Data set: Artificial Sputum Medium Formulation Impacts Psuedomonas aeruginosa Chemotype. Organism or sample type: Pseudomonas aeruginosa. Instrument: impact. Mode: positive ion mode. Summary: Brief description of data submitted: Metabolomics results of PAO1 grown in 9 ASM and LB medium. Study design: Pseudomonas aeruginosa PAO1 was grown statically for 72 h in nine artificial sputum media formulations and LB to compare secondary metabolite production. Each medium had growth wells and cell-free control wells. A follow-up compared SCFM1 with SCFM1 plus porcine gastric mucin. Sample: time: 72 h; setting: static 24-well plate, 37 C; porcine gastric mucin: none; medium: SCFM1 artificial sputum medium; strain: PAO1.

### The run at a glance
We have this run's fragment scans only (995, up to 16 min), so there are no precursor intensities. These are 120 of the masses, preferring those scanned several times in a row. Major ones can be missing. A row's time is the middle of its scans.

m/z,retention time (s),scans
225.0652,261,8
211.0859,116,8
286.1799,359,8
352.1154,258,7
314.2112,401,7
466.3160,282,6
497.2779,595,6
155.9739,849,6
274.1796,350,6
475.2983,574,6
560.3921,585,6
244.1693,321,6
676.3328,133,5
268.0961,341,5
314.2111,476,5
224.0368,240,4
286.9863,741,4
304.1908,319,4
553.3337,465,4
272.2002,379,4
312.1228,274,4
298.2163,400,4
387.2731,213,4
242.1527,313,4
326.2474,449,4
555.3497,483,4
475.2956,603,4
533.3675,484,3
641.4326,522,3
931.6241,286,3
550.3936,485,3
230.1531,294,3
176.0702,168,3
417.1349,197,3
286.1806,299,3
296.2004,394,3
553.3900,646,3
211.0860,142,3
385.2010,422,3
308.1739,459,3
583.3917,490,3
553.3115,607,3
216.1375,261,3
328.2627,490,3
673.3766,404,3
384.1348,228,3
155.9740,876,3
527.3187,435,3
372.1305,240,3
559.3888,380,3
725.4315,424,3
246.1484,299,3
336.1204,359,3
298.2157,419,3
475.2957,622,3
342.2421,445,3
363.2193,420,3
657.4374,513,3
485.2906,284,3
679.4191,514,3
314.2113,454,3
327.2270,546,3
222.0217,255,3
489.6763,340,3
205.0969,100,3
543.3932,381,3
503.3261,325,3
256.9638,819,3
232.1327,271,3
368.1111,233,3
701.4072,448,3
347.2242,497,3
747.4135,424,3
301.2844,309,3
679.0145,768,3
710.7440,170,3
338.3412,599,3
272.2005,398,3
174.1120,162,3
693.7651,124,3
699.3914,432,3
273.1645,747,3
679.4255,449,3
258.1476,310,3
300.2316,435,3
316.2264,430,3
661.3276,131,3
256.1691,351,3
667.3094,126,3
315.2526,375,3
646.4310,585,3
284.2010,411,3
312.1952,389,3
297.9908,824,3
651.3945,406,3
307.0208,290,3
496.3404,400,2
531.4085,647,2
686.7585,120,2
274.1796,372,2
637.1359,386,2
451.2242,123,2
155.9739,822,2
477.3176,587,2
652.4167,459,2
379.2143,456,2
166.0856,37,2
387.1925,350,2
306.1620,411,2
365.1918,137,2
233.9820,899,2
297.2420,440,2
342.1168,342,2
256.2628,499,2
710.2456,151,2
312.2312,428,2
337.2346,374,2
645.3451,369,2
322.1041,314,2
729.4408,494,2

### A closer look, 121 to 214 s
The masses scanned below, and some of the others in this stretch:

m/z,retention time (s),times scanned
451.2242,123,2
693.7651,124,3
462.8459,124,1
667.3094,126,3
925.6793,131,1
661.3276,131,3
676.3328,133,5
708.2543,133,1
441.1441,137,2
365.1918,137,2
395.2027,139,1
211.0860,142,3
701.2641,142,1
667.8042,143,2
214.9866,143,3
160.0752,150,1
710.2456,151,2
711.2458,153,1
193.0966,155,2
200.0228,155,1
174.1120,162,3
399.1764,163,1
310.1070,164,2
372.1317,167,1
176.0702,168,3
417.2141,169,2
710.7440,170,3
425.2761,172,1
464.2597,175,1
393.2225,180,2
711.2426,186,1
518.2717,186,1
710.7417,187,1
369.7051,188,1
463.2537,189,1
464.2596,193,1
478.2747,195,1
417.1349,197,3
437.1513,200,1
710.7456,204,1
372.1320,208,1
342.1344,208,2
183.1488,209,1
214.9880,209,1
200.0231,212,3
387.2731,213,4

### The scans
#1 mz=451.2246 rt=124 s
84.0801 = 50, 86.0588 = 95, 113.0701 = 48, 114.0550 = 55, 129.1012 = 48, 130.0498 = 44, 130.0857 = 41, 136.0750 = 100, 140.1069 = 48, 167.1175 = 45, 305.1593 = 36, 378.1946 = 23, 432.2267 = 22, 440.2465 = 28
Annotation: Fragments with one fitting formula: 140.1069 C8H14NO+, 130.0498 C5H8NO3+, 114.0550 C5H8NO2+, 113.0701 C5H9N2O+, 86.0588 C4H8NO+, 84.0801 C5H10N+. Often a marker: 84.0801 (lysine or pipecolate immonium); isomers are possible. Ranked ion formulas (unconfirmed): C23H35N2O5S+, score 0.23.

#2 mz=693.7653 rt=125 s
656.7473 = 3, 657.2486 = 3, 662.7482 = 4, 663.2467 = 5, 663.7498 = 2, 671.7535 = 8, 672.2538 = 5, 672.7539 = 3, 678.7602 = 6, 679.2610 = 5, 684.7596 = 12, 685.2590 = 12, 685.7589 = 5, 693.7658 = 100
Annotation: No annotation.

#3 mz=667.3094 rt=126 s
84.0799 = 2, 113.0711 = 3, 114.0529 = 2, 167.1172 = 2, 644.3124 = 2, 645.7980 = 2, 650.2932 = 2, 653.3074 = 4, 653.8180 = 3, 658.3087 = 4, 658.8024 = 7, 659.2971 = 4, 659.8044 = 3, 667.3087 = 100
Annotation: Fragments with one fitting formula: 113.0711 C5H9N2O+, 84.0799 C5H10N+. Often a marker: 84.0799 (lysine or pipecolate immonium); isomers are possible.

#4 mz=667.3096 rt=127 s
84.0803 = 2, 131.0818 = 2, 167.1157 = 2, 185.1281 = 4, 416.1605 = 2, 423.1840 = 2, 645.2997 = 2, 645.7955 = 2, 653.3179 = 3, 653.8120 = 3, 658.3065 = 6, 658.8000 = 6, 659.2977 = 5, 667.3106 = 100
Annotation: Fragments with one fitting formula: 84.0803 C5H10N+. Often a marker: 84.0803 (lysine or pipecolate immonium); isomers are possible.

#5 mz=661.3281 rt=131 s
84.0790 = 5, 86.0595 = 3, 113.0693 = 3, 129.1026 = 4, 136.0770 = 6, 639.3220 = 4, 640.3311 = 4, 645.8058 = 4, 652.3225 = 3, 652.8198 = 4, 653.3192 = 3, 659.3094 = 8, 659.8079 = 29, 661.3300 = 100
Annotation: Fragments with one fitting formula: 129.1026 C6H13N2O+, 86.0595 C4H8NO+.

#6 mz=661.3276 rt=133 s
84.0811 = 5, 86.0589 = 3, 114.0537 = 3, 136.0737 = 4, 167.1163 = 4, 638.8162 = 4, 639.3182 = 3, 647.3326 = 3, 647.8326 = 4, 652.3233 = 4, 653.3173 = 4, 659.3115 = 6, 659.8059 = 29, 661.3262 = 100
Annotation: Fragments with one fitting formula: 114.0537 C5H8NO2+, 86.0589 C4H8NO+, 84.0811 C5H10N+. Often a marker: 84.0811 (lysine or pipecolate immonium); isomers are possible.

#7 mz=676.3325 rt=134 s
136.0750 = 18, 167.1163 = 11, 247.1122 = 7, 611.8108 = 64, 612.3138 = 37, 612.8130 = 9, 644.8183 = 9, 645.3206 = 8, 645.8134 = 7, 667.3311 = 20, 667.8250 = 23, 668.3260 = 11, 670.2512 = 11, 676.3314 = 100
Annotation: Mass differences fit CH2O2 + H2O to 612.3138.

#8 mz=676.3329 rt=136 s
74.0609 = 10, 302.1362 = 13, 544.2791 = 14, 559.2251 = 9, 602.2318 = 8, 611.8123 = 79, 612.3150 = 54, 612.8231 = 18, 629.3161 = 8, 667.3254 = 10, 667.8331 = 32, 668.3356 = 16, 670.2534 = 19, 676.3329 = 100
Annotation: Mass differences fit CH2O2 + H2O to 612.3150.

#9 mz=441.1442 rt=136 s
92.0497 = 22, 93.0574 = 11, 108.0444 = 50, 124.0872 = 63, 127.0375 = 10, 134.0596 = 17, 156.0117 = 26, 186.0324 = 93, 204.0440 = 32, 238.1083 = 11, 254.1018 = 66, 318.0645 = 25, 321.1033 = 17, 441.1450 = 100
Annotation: Likely Cc1cc(C)nc(NS(=O)(=O)c2ccc(NC3OC(CO)C(O)C(O)C3O)cc2)n1 (C18H24N4O7S, [M+H]+).
Assigned peaks: 92.0497 = C6H6N+; 93.0574 = C6H7N+•; 108.0444 = C6H6NO+; 124.0872 = C6H10N3+ from *Nc1nc(C)cc(C)n1; 134.0596 = C8H8NO+; 156.0117 = C6H6NO2S+; 254.1018 = C12H16NO5+ from *c1ccc(NC2OC(CO)C(O)C(O)C2O)cc1; 318.0645 = C12H16NO7S+ from *S(=O)(=O)c1ccc(NC2OC(CO)C(O)C(O)C2O)cc1; 321.1033 = C16H19NO4S+•; 441.1450 = C18H25N4O7S+ precursor
Candidates for C18H24N4O7S [M+H]+, with the chance of each: Cc1cc(C)nc(NS(=O)(=O)c2ccc(NC3OC(CO)C(O)C(O)C3O)cc2)n1 77%; not listed 23%

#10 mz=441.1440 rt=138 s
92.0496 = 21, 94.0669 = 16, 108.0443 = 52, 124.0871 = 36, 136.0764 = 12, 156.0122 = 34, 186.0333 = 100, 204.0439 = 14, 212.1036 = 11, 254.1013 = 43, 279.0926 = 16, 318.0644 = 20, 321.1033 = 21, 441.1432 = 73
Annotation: Likely Cc1cc(C)nc(NS(=O)(=O)c2ccc(NC3OC(CO)C(O)C(O)C3O)cc2)n1 (C18H24N4O7S, [M+H]+).
Assigned peaks: 92.0496 = C6H6N+; 108.0443 = C6H6NO+; 124.0871 = C6H10N3+ from *Nc1nc(C)cc(C)n1; 254.1013 = C12H16NO5+ from *c1ccc(NC2OC(CO)C(O)C(O)C2O)cc1; 318.0644 = C12H16NO7S+ from *S(=O)(=O)c1ccc(NC2OC(CO)C(O)C(O)C2O)cc1; 321.1033 = C16H19NO4S+•; 441.1432 = C18H25N4O7S+ precursor
Candidates for C18H24N4O7S [M+H]+, with the chance of each: Cc1cc(C)nc(NS(=O)(=O)c2ccc(NC3OC(CO)C(O)C(O)C3O)cc2)n1 75%; not listed 25%

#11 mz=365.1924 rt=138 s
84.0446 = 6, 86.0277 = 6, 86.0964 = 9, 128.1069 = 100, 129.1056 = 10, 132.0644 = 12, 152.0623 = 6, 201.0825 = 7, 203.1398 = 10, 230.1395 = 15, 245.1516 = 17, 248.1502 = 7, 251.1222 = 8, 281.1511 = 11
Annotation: Mass differences fit C6H10O5 to 203.1398. Fragments with one fitting formula: 132.0644 C5H10NO3+, 128.1069 C7H14NO+, 86.0964 C5H12N+, 84.0446 C4H6NO+.

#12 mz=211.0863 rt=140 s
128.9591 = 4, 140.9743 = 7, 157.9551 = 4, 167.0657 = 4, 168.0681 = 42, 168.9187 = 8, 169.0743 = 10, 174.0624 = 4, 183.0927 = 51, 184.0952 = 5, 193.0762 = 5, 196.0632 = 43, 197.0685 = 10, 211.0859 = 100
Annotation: Ion formula C13H11N2O+; adduct and structure open. A better scan would help confirm this.

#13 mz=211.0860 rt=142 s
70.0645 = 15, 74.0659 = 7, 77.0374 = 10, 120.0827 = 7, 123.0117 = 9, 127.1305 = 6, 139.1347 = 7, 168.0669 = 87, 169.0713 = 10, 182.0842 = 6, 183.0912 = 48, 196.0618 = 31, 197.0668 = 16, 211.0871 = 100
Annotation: Likely Pyocyanin, C[n+]1c2ccccc2nc2c([O-])cccc21 (C13H10N2O, [M+H]+).
Assigned peaks: 77.0374 = C6H5+ phenyl; 168.0669 = C11H8N2+•; 183.0912 = C12H11N2+ (loss of CO); 196.0618 = C12H8N2O+•; 211.0871 = C13H11N2O+ precursor
Candidates for C13H10N2O [M+H]+, with the chance of each: Pyocyanin, C[n+]1c2ccccc2nc2c([O-])cccc21 86%; not listed 14%

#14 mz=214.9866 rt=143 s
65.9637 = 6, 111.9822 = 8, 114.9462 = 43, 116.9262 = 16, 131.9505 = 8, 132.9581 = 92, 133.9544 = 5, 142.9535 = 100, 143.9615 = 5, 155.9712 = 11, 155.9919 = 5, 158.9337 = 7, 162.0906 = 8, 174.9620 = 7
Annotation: Reads as inorganic or metal-containing ion.

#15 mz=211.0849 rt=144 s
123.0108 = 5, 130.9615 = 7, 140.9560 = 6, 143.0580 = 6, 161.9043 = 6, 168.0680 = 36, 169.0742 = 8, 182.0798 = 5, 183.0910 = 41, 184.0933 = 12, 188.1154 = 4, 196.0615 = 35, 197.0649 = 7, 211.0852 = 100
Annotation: Likely formula C13H10N2O ([M+H]+, ion C13H11N2O+). A better scan would help confirm this.
Assigned peaks: 168.0680 = C11H8N2+•; 183.0910 = C12H11N2+ (loss of CO); 196.0615 = C12H8N2O+•; 211.0852 = C13H11N2O+ precursor
Candidates, with the chance of each: Pyocyanin, C[n+]1c2ccccc2nc2c([O-])cccc21 as [M+H]+ 35%; C[n+]1c2ccccc2nc2cc(O)ccc21 as [M]+ 5%; not listed 60%

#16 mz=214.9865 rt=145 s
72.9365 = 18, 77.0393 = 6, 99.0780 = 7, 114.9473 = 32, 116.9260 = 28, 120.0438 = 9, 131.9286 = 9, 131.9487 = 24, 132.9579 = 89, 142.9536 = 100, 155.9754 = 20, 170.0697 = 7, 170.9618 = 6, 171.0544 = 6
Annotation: Reads as inorganic or metal-containing ion.

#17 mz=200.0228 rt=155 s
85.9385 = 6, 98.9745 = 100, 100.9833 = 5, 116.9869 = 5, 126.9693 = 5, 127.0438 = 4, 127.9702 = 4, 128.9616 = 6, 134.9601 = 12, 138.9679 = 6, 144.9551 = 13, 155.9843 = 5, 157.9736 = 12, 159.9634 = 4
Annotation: Reads as inorganic or metal-containing ion.

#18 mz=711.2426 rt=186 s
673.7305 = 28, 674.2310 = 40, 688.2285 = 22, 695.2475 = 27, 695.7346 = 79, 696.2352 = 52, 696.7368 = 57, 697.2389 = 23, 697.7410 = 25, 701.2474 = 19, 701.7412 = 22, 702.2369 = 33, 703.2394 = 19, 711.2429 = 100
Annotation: Not annotated.

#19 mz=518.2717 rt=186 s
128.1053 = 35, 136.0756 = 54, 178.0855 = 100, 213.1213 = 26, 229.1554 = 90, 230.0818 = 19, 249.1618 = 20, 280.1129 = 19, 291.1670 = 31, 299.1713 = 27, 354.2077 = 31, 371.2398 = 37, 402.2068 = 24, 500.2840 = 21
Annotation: Fragments with one fitting formula: 136.0756 C8H10NO+. Often a marker: 136.0756 (tyrosine immonium); isomers are possible.

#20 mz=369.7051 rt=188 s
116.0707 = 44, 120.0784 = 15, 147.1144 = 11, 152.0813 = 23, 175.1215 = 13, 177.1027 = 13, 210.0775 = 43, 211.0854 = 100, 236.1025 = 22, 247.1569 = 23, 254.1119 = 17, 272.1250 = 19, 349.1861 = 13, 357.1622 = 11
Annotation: Fragments with one fitting formula: 116.0707 C5H10NO2+.

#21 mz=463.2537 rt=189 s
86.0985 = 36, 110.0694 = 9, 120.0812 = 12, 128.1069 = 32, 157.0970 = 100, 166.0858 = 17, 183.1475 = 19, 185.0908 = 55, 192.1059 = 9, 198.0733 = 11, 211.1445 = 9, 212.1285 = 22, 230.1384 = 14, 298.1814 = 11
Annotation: Tentative composition C23H35N4O6+.
Assigned peaks: 120.0812 = C8H10N+; 128.1069 = C7H14NO+; 157.0970 = C7H13N2O2+; 166.0858 = C9H12NO2+; 183.1475 = C10H19N2O+; 185.0908 = C8H13N2O3+; 198.0733 = C7H10N4O3+•; 211.1445 = C11H19N2O2+; 212.1285 = C11H18NO3+; 230.1384 = C11H20NO4+

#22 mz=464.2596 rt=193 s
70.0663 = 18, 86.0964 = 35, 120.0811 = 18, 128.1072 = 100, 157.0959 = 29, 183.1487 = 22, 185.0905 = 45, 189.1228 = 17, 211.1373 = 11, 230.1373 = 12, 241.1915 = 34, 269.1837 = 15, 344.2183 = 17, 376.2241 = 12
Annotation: Fragments with one fitting formula: 128.1072 C7H14NO+, 120.0811 C8H10N+, 86.0964 C5H12N+. Often a marker: 120.0811 (phenylalanine immonium), 86.0964 (leucine or isoleucine immonium); isomers are possible.

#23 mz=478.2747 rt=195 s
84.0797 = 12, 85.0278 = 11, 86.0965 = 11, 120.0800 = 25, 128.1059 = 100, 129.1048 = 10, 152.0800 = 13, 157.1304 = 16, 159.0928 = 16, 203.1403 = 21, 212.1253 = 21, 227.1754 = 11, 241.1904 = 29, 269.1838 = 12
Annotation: Likely formula C21H39N3O9 ([M+H]+, ion C21H40N3O9+). A better scan would help confirm this.
Assigned peaks: 84.0797 = C5H10N+; 85.0278 = C4H5O2+; 86.0965 = C5H12N+; 120.0800 = C8H10N+; 128.1059 = C7H14NO+; 203.1403 = C12H17N3+•; 227.1754 = C12H23N2O2+; 241.1904 = C13H25N2O2+; 269.1838 = C14H25N2O3+

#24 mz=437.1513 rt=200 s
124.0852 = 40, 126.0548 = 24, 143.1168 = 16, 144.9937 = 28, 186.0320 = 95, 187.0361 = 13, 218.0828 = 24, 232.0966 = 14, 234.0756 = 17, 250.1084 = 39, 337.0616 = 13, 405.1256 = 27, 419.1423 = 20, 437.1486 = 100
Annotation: Mass differences fit CH4O to 405.1256. Fragments with one fitting formula: 126.0548 C6H8NO2+. Ranked ion formulas (unconfirmed): C18H26N2NaO9+, score 0.38.

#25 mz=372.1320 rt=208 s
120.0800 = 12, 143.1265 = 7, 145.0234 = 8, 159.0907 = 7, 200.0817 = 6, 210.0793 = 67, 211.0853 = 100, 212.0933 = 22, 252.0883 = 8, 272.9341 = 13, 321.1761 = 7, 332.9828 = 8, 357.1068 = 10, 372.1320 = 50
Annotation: Tentatively O=C(Nc1cccc(C(F)(F)F)c1)c1ccccc1NCc1ccncc1 (C20H16F3N3O, [M+H]+). A better scan would help confirm this.
Assigned peaks: 120.0800 = C8H10N+; 159.0907 = C10H11N2+; 200.0817 = C11H10N3O+; 210.0793 = C13H10N2O+•; 211.0853 = C13H11N2O+; 212.0933 = C13H12N2O+•; 357.1068 = C19H14F3N3O+•; 372.1320 = C20H17F3N3O+ precursor
Candidates for C20H16F3N3O [M+H]+, with the chance of each: O=C(Nc1cccc(C(F)(F)F)c1)c1ccccc1NCc1ccncc1 64%; not listed 36%

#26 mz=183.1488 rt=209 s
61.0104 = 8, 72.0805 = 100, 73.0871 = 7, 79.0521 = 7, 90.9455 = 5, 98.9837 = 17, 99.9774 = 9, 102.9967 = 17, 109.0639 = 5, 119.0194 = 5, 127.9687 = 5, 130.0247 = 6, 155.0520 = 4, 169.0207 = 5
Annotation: Tentative composition C10H19N2O+. A better scan would help confirm this.
Assigned peaks: 72.0805 = C4H10N+; 109.0639 = C7H9O+ (loss of C3H10N2)

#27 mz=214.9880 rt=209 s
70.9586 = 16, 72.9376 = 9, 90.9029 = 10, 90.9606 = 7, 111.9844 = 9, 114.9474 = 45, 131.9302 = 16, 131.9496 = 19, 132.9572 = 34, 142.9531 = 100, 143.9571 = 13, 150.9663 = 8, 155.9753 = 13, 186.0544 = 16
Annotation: Reads as inorganic or metal-containing ion.

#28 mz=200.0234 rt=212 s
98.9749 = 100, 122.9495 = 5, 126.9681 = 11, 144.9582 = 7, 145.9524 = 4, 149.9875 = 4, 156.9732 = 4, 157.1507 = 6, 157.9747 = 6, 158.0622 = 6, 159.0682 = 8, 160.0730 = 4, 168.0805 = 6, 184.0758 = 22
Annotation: Likely calcium adduct ion: CaC6H10NO4+.

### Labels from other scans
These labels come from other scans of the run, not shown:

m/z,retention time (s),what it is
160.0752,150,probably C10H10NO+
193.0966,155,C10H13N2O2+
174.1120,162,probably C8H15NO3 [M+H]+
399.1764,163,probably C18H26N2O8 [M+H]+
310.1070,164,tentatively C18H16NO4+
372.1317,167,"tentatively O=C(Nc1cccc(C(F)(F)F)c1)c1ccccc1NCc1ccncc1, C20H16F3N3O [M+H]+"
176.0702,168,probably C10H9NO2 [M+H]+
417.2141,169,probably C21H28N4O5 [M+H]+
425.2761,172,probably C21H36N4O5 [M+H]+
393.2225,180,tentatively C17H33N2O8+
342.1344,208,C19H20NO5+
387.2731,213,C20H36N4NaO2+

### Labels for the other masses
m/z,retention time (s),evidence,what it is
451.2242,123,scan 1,unknown
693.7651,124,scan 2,unknown
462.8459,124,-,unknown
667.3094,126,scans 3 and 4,unknown
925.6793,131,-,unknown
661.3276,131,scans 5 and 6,unknown
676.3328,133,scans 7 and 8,unknown
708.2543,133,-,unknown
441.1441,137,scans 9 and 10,"likely Cc1cc(C)nc(NS(=O)(=O)c2ccc(NC3OC(CO)C(O)C(O)C3O)cc2)n1, C18H24N4O7S [M+H]+"
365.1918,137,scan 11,unknown
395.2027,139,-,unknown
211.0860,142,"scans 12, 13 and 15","likely Pyocyanin, C13H10N2O [M+H]+"
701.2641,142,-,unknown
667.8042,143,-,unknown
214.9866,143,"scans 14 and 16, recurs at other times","probably an inorganic or metal-containing ion (perhaps background, or a peak's tail)"
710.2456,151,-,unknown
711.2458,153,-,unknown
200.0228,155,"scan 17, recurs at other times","probably an inorganic or metal-containing ion (perhaps background, or a peak's tail)"
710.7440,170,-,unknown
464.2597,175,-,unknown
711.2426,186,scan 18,unknown
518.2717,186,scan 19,unknown
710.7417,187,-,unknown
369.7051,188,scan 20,unknown
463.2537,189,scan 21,tentatively C23H35N4O6+
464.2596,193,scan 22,unknown
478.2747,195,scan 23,probably C21H39N3O9 [M+H]+
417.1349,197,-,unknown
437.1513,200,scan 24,unknown
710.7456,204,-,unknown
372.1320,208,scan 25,"tentatively O=C(Nc1cccc(C(F)(F)F)c1)c1ccccc1NCc1ccncc1, C20H16F3N3O [M+H]+"
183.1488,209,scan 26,tentatively C10H19N2O+
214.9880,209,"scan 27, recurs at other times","probably an inorganic or metal-containing ion (perhaps background, or a peak's tail)"
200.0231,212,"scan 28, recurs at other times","probably a calcium adduct ion (perhaps background, or a peak's tail)"